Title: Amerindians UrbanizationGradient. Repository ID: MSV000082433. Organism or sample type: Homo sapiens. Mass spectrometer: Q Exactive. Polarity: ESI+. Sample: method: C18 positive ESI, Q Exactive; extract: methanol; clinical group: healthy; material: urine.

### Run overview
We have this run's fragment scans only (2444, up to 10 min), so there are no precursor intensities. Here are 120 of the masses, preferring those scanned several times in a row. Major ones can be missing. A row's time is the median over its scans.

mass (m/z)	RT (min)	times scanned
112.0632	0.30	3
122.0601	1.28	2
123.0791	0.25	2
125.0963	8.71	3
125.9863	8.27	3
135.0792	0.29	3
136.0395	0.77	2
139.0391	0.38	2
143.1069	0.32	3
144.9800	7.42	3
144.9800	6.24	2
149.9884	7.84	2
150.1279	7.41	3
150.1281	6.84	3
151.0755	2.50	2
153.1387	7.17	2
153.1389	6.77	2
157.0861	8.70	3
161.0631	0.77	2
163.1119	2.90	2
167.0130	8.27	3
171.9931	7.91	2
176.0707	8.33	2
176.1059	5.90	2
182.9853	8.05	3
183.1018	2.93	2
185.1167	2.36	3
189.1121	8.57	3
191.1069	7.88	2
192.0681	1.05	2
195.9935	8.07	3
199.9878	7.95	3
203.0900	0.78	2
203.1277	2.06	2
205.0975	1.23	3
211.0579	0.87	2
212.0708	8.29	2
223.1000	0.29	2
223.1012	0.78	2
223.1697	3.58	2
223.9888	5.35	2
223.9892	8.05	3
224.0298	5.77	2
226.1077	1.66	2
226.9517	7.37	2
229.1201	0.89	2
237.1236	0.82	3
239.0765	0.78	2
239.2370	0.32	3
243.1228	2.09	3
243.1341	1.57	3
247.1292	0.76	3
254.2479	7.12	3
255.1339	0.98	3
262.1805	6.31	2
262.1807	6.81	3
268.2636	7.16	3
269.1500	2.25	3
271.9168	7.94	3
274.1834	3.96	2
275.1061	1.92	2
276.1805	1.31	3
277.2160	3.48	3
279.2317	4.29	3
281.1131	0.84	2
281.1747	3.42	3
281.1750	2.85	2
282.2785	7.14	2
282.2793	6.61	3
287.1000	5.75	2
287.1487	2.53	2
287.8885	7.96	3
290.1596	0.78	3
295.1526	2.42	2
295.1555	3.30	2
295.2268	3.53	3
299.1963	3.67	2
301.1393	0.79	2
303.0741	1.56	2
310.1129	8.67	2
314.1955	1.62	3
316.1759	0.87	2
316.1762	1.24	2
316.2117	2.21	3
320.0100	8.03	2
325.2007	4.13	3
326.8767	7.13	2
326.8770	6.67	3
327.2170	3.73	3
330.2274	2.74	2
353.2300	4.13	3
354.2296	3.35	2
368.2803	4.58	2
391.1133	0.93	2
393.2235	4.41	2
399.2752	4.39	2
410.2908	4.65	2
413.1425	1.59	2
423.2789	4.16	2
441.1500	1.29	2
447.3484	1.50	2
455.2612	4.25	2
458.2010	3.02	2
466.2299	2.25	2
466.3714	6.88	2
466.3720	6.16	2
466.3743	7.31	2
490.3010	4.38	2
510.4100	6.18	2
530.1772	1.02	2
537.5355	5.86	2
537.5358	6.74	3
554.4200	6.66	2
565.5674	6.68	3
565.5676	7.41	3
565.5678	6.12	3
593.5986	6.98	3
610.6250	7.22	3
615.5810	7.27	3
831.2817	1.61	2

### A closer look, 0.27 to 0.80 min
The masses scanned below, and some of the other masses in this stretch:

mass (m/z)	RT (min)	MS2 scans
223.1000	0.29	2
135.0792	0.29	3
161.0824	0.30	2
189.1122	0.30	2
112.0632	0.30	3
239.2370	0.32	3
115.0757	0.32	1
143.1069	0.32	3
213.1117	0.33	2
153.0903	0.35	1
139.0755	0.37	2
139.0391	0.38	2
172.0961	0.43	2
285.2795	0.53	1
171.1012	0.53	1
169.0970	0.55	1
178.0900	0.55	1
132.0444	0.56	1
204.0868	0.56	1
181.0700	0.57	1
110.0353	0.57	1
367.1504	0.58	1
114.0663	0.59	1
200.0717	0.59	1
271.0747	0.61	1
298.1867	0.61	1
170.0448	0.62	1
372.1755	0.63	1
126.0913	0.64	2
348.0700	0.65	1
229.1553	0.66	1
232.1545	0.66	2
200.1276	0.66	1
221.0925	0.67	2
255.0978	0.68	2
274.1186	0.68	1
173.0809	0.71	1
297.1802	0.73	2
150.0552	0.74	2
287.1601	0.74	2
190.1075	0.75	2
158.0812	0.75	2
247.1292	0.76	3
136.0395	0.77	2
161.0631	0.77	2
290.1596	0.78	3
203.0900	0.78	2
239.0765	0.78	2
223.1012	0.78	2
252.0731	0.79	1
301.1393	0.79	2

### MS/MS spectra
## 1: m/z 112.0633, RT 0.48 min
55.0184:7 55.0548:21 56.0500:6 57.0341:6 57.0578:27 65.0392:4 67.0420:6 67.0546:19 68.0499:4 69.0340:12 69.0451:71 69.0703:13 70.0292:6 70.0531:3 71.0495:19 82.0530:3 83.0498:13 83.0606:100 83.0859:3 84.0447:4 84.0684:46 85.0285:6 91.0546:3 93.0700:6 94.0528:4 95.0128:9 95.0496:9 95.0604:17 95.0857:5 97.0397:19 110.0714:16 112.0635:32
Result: Losses from the precursor: CO to 84.0684. Low-mass fragments fit 97.0397 C4H5N2O+, 95.0604 C5H7N2+, 83.0606 C4H7N2+, 83.0498 C5H7O+, 71.0495 C4H7O+, 70.0292 C3H4NO+, 69.0451 C3H5N2+, 69.0340 C4H5O+, 67.0546 C5H7+, 57.0341 C3H5O+, 56.0500 C3H6N+, 55.0548 C4H7+, 55.0184 C3H3O+. No confident formula. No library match.

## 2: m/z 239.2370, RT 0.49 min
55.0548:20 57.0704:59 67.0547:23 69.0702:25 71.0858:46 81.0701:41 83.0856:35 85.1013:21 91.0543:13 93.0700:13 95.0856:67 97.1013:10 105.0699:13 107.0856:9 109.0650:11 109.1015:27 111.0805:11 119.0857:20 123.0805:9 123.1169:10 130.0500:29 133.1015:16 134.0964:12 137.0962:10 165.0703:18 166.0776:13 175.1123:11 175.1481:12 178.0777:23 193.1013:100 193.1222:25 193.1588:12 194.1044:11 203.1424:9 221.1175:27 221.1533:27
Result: Composition C16H31O+; not identified further.

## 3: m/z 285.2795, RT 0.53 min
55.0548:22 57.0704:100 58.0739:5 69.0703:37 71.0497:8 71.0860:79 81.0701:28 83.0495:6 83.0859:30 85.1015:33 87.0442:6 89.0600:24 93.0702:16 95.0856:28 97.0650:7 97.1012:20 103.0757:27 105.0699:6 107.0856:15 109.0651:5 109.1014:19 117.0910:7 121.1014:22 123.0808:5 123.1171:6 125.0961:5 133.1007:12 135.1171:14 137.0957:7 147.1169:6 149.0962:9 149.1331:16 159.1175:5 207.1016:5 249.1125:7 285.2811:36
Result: [M+H]+ of C18H36O2; probably stearic acid, CCCCCCCCCCCCCCCCCC(=O)O or a near isomer. Likely class: Fatty Acyls.
Peak assignments:
- 55.0548 C4H7+
- 57.0704 C4H9+
- 69.0703 C5H9+
- 71.0497 C4H7O+
- 71.0860 C5H11+
- 81.0701 C6H9+
- 83.0495 C5H7O+
- 83.0859 C6H11+
- 85.1015 C6H13+
- 87.0442 C4H7O2+
- 93.0702 C7H9+
- 95.0856 C7H11+
- 97.0650 C6H9O+
- 97.1012 C7H13+
- 103.0757 C5H11O2+
- 107.0856 C8H11+
- 109.1014 C8H13+
- 117.0910 C6H13O2+
- 121.1014 C9H13+
- 123.1171 C9H15+
- 125.0961 C8H13O+
- 135.1171 C10H15+
- 149.1331 C11H17+
- 285.2811 precursor
Chance of each structure for C18H36O2 [M+H]+:
- stearic acid, CCCCCCCCCCCCCCCCCC(=O)O 0.28
- ethyl hexadecanoate, CCCCCCCCCCCCCCCC(=O)OCC 0.06
- none of these 0.66

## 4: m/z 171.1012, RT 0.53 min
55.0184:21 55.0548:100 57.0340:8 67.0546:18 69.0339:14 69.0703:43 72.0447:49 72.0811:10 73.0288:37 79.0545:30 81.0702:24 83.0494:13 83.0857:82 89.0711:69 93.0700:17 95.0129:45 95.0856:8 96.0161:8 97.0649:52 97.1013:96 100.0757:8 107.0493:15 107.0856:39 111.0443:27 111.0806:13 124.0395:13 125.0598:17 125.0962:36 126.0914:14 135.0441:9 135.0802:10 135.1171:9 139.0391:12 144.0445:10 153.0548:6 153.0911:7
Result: Composition C9H15O3+; not identified further.
Peak assignments:
- 55.0184 C3H3O+
- 55.0548 C4H7+
- 57.0340 C3H5O+
- 67.0546 C5H7+
- 69.0339 C4H5O+
- 69.0703 C5H9+
- 73.0288 C3H5O2+
- 79.0545 C6H7+
- 81.0702 C6H9+
- 83.0494 C5H7O+
- 83.0857 C6H11+
- 93.0700 C7H9+
- 95.0856 C7H11+
- 97.0649 C6H9O+
- 97.1013 C7H13+
- 107.0493 C7H7O+
- 107.0856 C8H11+
- 111.0443 C6H7O2+
- 111.0806 C7H11O+
- 125.0598 C7H9O2+
- 125.0962 C8H13O+
- 135.0802 C9H11O+
- 153.0911 C9H13O2+
Chance of each structure:
- Azelaic acid, O=C(O)CCCCCCCC(=O)O as [M+H-H2O]+ 0.23
- 3-pentan-3-yloxolane-2,5-dione, CCC(CC)C1CC(=O)OC1=O as [M+H]+ 0.04
- none of these 0.73

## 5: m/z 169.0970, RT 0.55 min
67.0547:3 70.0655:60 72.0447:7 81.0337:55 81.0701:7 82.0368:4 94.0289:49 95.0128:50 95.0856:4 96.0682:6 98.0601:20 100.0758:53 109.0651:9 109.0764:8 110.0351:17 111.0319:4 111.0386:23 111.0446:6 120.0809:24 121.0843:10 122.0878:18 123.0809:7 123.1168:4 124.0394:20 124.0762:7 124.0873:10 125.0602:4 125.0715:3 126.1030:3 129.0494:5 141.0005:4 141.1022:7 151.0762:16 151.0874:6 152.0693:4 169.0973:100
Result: Ion C8H13N2O2+, likely [M+H]+ of C8H12N2O2; structure open.
Peak assignments:
- 67.0547 C5H7+
- 70.0655 C4H8N+
- 72.0447 C3H6NO+
- 81.0337 C5H5O+
- 81.0701 C6H9+
- 94.0289 C5H4NO+
- 95.0128 C5H3O2+
- 95.0856 C7H11+
- 98.0601 C5H8NO+
- 100.0758 C5H10NO+
- 109.0651 C7H9O+
- 109.0764 C6H9N2+
- 111.0446 C6H7O2+
- 124.0394 C6H6NO2+
- 124.0762 C7H10NO+
- 125.0602 C7H9O2+
- 125.0715 C6H9N2O+
- 141.1022 C7H13N2O+
- 151.0874 C8H11N2O+
- 169.0973 precursor
Chance of each structure for C8H12N2O2 [M+H]+:
- N-(3-aminopropyl)furan-2-carboxamide, NCCCNC(=O)c1ccco1 0.44
- Cyclo(-Ala-Pro), CC1N=C(O)C2CCCN2C1=O 0.15
- none of these 0.41

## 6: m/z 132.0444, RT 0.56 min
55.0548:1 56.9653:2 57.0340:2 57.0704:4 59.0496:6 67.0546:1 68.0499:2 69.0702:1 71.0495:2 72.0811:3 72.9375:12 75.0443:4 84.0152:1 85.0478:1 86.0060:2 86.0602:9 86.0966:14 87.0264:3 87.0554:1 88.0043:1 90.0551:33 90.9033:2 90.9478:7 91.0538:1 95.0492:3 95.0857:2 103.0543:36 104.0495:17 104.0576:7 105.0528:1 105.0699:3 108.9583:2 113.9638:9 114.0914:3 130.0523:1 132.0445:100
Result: Tentative composition C8H6NO+. May be an in-source fragment.

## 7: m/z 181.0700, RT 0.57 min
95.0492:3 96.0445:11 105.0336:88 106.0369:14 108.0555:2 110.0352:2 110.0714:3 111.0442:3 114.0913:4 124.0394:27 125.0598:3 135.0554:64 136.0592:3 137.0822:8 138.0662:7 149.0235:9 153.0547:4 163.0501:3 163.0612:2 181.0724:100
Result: Tentative composition C7H9N4O2+.

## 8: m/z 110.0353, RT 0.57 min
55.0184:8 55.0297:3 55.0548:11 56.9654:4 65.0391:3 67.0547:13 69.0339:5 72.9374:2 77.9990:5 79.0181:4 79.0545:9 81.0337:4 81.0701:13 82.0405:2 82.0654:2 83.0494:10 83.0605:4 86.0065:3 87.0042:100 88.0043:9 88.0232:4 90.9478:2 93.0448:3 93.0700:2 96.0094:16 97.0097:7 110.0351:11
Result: Tentative composition C4H4N3O+. May be an in-source fragment. Some main peaks are unassigned, so the spectrum may be mixed.

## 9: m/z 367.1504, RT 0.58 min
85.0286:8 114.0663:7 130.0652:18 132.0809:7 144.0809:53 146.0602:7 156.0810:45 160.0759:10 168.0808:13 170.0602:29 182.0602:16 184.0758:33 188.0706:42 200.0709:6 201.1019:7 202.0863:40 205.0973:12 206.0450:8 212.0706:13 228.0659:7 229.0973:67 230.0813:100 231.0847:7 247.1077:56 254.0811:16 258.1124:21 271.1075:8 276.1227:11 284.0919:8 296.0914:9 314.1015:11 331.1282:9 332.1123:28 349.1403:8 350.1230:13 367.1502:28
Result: Losses from the precursor: NH3 to 350.1230, H2O + NH3 to 332.1123, C6H10O5 to 205.0973. Formula candidates: C17H23N2O7+ 0.86. Top candidate: [M+H]+ of C17H22N2O7. Under C17H23N2O7+: fragments: 350.1230 C17H20NO7+, 349.1403 C17H21N2O6+, 332.1123 C17H18NO6+, 331.1282 C17H19N2O5+, 314.1015 C17H16NO5+, 296.0914 C17H14NO4+, 284.0919 C16H14NO4+, 276.1227 C15H18NO4+, 271.1075 C15H15N2O3+, 258.1124 C15H16NO3+, 254.0811 C15H12NO3+, 247.1077 C13H15N2O3+, 230.0813 C13H12NO3+, 229.0973 C13H13N2O2+, 206.0450 C10H8NO4+, 205.0973 C11H13N2O2+, 202.0863 C12H12NO2+, 201.1019 C12H13N2O+, 200.0709 C12H10NO2+, 188.0706 C11H10NO2+, 184.0758 C12H10NO+, 182.0602 C12H8NO+, 170.0602 C11H8NO+, 168.0808 C12H10N+, 160.0759 C10H10NO+, 156.0810 C11H10N+, 146.0602 C9H8NO+, 144.0809 C10H10N+, 132.0809 C9H10N+, 130.0652 C9H8N+, 85.0286 C4H5O2+. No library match.

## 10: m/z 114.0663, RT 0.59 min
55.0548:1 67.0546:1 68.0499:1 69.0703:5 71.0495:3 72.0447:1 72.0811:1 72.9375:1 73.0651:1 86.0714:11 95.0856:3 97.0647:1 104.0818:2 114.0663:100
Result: Composition C4H8N3O+; not identified further. This scan alone may not settle the call.

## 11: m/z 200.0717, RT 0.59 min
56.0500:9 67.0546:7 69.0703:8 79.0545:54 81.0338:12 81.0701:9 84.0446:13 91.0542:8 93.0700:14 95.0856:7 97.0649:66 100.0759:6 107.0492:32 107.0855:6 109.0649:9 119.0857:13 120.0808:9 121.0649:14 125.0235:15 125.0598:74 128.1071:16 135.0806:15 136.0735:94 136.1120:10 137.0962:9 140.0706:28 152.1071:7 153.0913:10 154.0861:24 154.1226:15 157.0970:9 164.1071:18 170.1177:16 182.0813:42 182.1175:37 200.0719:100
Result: Composition C7H15NNaO2S+; not identified further. This ion alone may not settle the call.

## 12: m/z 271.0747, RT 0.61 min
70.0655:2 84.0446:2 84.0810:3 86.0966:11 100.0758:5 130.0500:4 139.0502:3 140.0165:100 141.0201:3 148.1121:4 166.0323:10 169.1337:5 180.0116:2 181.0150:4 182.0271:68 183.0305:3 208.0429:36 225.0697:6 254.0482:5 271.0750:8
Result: [M+H]+ of C11H14N2O4S, probably 3-(Cystein-S-yl)paracetamol, CC(=O)Nc1ccc(O)c(SCC(N)C(=O)O)c1. Likely class: Carboxylic acids and derivatives.
Peak assignments:
- 86.0966 C5H12N+
- 100.0758 C5H10NO+
- 140.0165 C6H6NOS+
- 148.1121 C10H14N+
- 166.0323 C8H8NOS+
- 182.0271 C8H8NO2S+
- 208.0429 C10H10NO2S+
- 225.0697 C10H13N2O2S+
- 254.0482 C11H12NO4S+
- 271.0750 precursor
Chance of each structure for C11H14N2O4S [M+H]+:
- 3-(Cystein-S-yl)paracetamol, CC(=O)Nc1ccc(O)c(SCC(N)C(=O)O)c1 0.75
- none of these 0.25

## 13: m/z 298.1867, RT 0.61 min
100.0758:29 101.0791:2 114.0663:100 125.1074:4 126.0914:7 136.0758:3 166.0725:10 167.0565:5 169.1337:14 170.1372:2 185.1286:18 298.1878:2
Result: No confident formula. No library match.

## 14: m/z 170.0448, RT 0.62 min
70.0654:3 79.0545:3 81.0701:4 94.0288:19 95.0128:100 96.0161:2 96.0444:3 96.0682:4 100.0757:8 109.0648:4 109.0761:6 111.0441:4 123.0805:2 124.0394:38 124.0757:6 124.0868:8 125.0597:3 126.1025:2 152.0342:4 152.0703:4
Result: [M+H]+ of C7H7NO4, probably N-(2-furoyl)glycine, O=C(O)CNC(=O)c1ccco1. Likely class: Carboxylic acids and derivatives.
Peak assignments:
- 94.0288 C5H4NO+
- 95.0128 C5H3O2+
- 111.0441 C6H7O2+
- 124.0394 C6H6NO2+
Chance of each structure for C7H7NO4 [M+H]+:
- N-(2-furoyl)glycine, O=C(O)CNC(=O)c1ccco1 0.78
- none of these 0.22

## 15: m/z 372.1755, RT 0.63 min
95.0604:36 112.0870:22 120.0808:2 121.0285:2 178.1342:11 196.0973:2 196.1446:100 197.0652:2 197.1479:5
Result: Losses from the precursor: C6H8O6 to 196.1446. Low-mass fragments fit 95.0604 C5H7N2+. Formula candidates: C16H26N3O7+ 0.26. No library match.

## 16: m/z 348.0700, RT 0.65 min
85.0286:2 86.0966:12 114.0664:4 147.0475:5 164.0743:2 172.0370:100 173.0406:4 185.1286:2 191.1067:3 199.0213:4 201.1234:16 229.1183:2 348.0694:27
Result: Ion C14H15NNaO8+, likely [M+Na]+ of C14H15NO8; structure open. Likely class: Organooxygen compounds.
Peak assignments:
- 172.0370 C8H7NNaO2+
- 348.0694 precursor
Chance of each structure for C14H15NO8 [M+Na]+:
- Dihyroxy-1H-indole glucuronide I, O=C(O)C1OC(Oc2cc3[nH]ccc3cc2O)C(O)C(O)C1O 0.08
- O=C1Nc2ccccc2C1OC1OC(C(=O)O)C(O)C(O)C1O (in silico) 0.05
- none of these 0.87

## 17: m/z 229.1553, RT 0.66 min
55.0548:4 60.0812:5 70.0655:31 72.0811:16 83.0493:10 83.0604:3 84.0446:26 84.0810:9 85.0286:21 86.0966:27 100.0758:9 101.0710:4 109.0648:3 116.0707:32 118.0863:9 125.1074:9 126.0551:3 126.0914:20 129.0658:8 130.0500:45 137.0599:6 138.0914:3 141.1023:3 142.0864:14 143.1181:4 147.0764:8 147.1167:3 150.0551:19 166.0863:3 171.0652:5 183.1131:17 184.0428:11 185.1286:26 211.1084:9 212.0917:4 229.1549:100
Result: Ion C11H21N2O3+, likely [M+H]+ of C11H20N2O3; structure open. Likely class: Carboxylic acids and derivatives. This scan alone may not settle the call.
Peak assignments:
- 55.0548 C4H7+
- 60.0812 C3H10N+
- 70.0655 C4H8N+
- 72.0811 C4H10N+
- 83.0493 C5H7O+
- 83.0604 C4H7N2+
- 84.0446 C4H6NO+
- 84.0810 C5H10N+
- 85.0286 C4H5O2+
- 86.0966 C5H12N+
- 100.0758 C5H10NO+
- 101.0710 C4H9N2O+
- 109.0648 C7H9O+
- 116.0707 C5H10NO2+
- 118.0863 C5H12NO2+
- 125.1074 C7H13N2+
- 126.0551 C6H8NO2+
- 126.0914 C7H12NO+
- 129.0658 C5H9N2O2+
- 130.0500 C5H8NO3+
- 137.0599 C8H9O2+
- 138.0914 C8H12NO+
- 141.1023 C7H13N2O+
- 142.0864 C7H12NO2+
- 143.1181 C7H15N2O+
- 147.0764 C5H11N2O3+
- 166.0863 C9H12NO2+
- 183.1131 C9H15N2O2+
- 185.1286 C9H17N2O2+
- 229.1549 precursor

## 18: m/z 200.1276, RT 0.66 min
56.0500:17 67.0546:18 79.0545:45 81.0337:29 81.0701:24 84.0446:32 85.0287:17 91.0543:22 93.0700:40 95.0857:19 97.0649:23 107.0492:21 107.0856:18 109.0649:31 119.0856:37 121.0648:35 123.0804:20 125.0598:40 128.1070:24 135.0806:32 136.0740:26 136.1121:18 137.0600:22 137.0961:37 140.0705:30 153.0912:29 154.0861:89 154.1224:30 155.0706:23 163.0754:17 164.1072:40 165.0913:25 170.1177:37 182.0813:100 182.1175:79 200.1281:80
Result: Composition C10H18NO3+; not identified further.
Peak assignments:
- 56.0500 C3H6N+
- 67.0546 C5H7+
- 79.0545 C6H7+
- 81.0337 C5H5O+
- 81.0701 C6H9+
- 84.0446 C4H6NO+
- 85.0287 C4H5O2+
- 91.0543 C7H7+
- 93.0700 C7H9+
- 95.0857 C7H11+
- 97.0649 C6H9O+
- 107.0492 C7H7O+
- 107.0856 C8H11+
- 109.0649 C7H9O+
- 119.0856 C9H11+
- 121.0648 C8H9O+
- 123.0804 C8H11O+
- 125.0598 C7H9O2+
- 128.1070 C7H14NO+
- 135.0806 C9H11O+
- 136.1121 C9H14N+
- 137.0600 C8H9O2+
- 137.0961 C9H13O+
- 140.0705 C7H10NO2+
- 153.0912 C9H13O2+
- 154.0861 C8H12NO2+
- 154.1224 C9H16NO+
- 155.0706 C8H11O3+
- 164.1072 C10H14NO+
- 165.0913 C10H13O2+
- 170.1177 C9H16NO2+
- 182.1175 C10H16NO2+
- 200.1281 precursor

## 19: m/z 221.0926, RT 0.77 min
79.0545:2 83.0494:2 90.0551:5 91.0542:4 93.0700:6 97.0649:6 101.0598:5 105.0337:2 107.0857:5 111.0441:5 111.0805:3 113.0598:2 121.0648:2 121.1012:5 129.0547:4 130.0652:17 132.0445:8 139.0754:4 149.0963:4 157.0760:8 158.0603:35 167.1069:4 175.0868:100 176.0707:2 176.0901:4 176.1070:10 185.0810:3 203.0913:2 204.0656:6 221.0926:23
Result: Tentatively Oxindolylalanine, NC(CC1C(=O)Nc2ccccc21)C(=O)O (C11H12N2O3, [M+H]+).
Peak assignments:
- 90.0551 C3H8NO2+
- 93.0700 C7H9+
- 97.0649 C6H9O+
- 101.0598 C5H9O2+
- 107.0857 C8H11+
- 111.0441 C6H7O2+
- 121.1012 C9H13+
- 130.0652 C9H8N+
- 132.0445 C8H6NO+
- 139.0754 C8H11O2+
- 157.0760 C10H9N2+
- 158.0603 C10H8NO+
- 175.0868 C10H11N2O+
- 204.0656 C11H10NO3+
- 221.0926 precursor
Chance of each structure for C11H12N2O3 [M+H]+:
- Oxindolylalanine, NC(CC1C(=O)Nc2ccccc21)C(=O)O 0.60
- O=C(O)C1CC2c3ccccc3NOC2N1 0.04
- 2-(3-amino-2-oxo-3,4-dihydro-1H-quinolin-4-yl)acetic acid, NC1C(=O)Nc2ccccc2C1CC(=O)O 0.04
- O=C(O)C1CC2(O)c3ccccc3NC2N1 0.03
- none of these 0.29

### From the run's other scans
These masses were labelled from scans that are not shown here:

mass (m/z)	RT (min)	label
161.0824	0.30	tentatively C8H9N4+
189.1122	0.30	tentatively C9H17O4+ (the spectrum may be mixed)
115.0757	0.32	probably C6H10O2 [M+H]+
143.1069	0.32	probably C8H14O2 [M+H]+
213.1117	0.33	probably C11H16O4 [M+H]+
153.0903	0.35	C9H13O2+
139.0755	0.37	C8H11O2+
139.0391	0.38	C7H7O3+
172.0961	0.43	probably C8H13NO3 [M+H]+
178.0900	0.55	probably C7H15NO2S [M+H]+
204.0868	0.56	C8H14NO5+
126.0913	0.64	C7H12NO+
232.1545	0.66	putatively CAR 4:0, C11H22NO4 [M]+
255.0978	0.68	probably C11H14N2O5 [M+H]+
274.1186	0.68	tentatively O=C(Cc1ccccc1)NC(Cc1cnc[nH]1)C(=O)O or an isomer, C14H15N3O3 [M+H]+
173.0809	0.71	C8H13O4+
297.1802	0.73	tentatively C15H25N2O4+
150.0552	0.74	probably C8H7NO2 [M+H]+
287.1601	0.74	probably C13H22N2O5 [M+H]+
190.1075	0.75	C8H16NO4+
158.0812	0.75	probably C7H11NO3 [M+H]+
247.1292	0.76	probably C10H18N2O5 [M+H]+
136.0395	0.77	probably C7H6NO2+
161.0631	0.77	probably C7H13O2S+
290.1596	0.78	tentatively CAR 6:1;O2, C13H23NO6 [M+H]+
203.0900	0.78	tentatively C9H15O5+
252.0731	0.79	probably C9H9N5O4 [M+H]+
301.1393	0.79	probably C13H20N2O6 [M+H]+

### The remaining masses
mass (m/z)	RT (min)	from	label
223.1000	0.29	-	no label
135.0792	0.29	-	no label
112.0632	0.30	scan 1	no label
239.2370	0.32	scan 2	probably C16H31O+
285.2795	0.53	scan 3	likely stearic acid or an isomer, C18H36O2 [M+H]+
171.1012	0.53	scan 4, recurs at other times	C9H15O3+ (perhaps background, or a peak's tail)
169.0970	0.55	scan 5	probably C8H12N2O2 [M+H]+
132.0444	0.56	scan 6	tentatively C8H6NO+
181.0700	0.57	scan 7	tentatively C7H9N4O2+
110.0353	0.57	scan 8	tentatively C4H4N3O+ (the spectrum may be mixed)
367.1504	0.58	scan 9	no label
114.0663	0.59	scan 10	probably C4H8N3O+
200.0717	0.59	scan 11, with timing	probably [M+Na]+ of the molecule that gives 178.0900 (C7H15NO2S)
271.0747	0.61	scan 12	likely 3-(Cystein-S-yl)paracetamol, C11H14N2O4S [M+H]+
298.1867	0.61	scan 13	no label
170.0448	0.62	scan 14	likely N-(2-furoyl)glycine, C7H7NO4 [M+H]+
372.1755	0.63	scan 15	no label
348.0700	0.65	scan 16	probably C14H15NO8 [M+Na]+
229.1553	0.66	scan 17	probably C11H20N2O3 [M+H]+
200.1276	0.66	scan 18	C10H18NO3+
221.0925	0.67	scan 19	tentatively Oxindolylalanine, C11H12N2O3 [M+H]+
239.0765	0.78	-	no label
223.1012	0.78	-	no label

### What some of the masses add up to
- At 0.55 min, 2 masses probably come from one molecule, C7H15NO2S: 178.0900 [M+H]+ and 200.0717 [M+Na]+.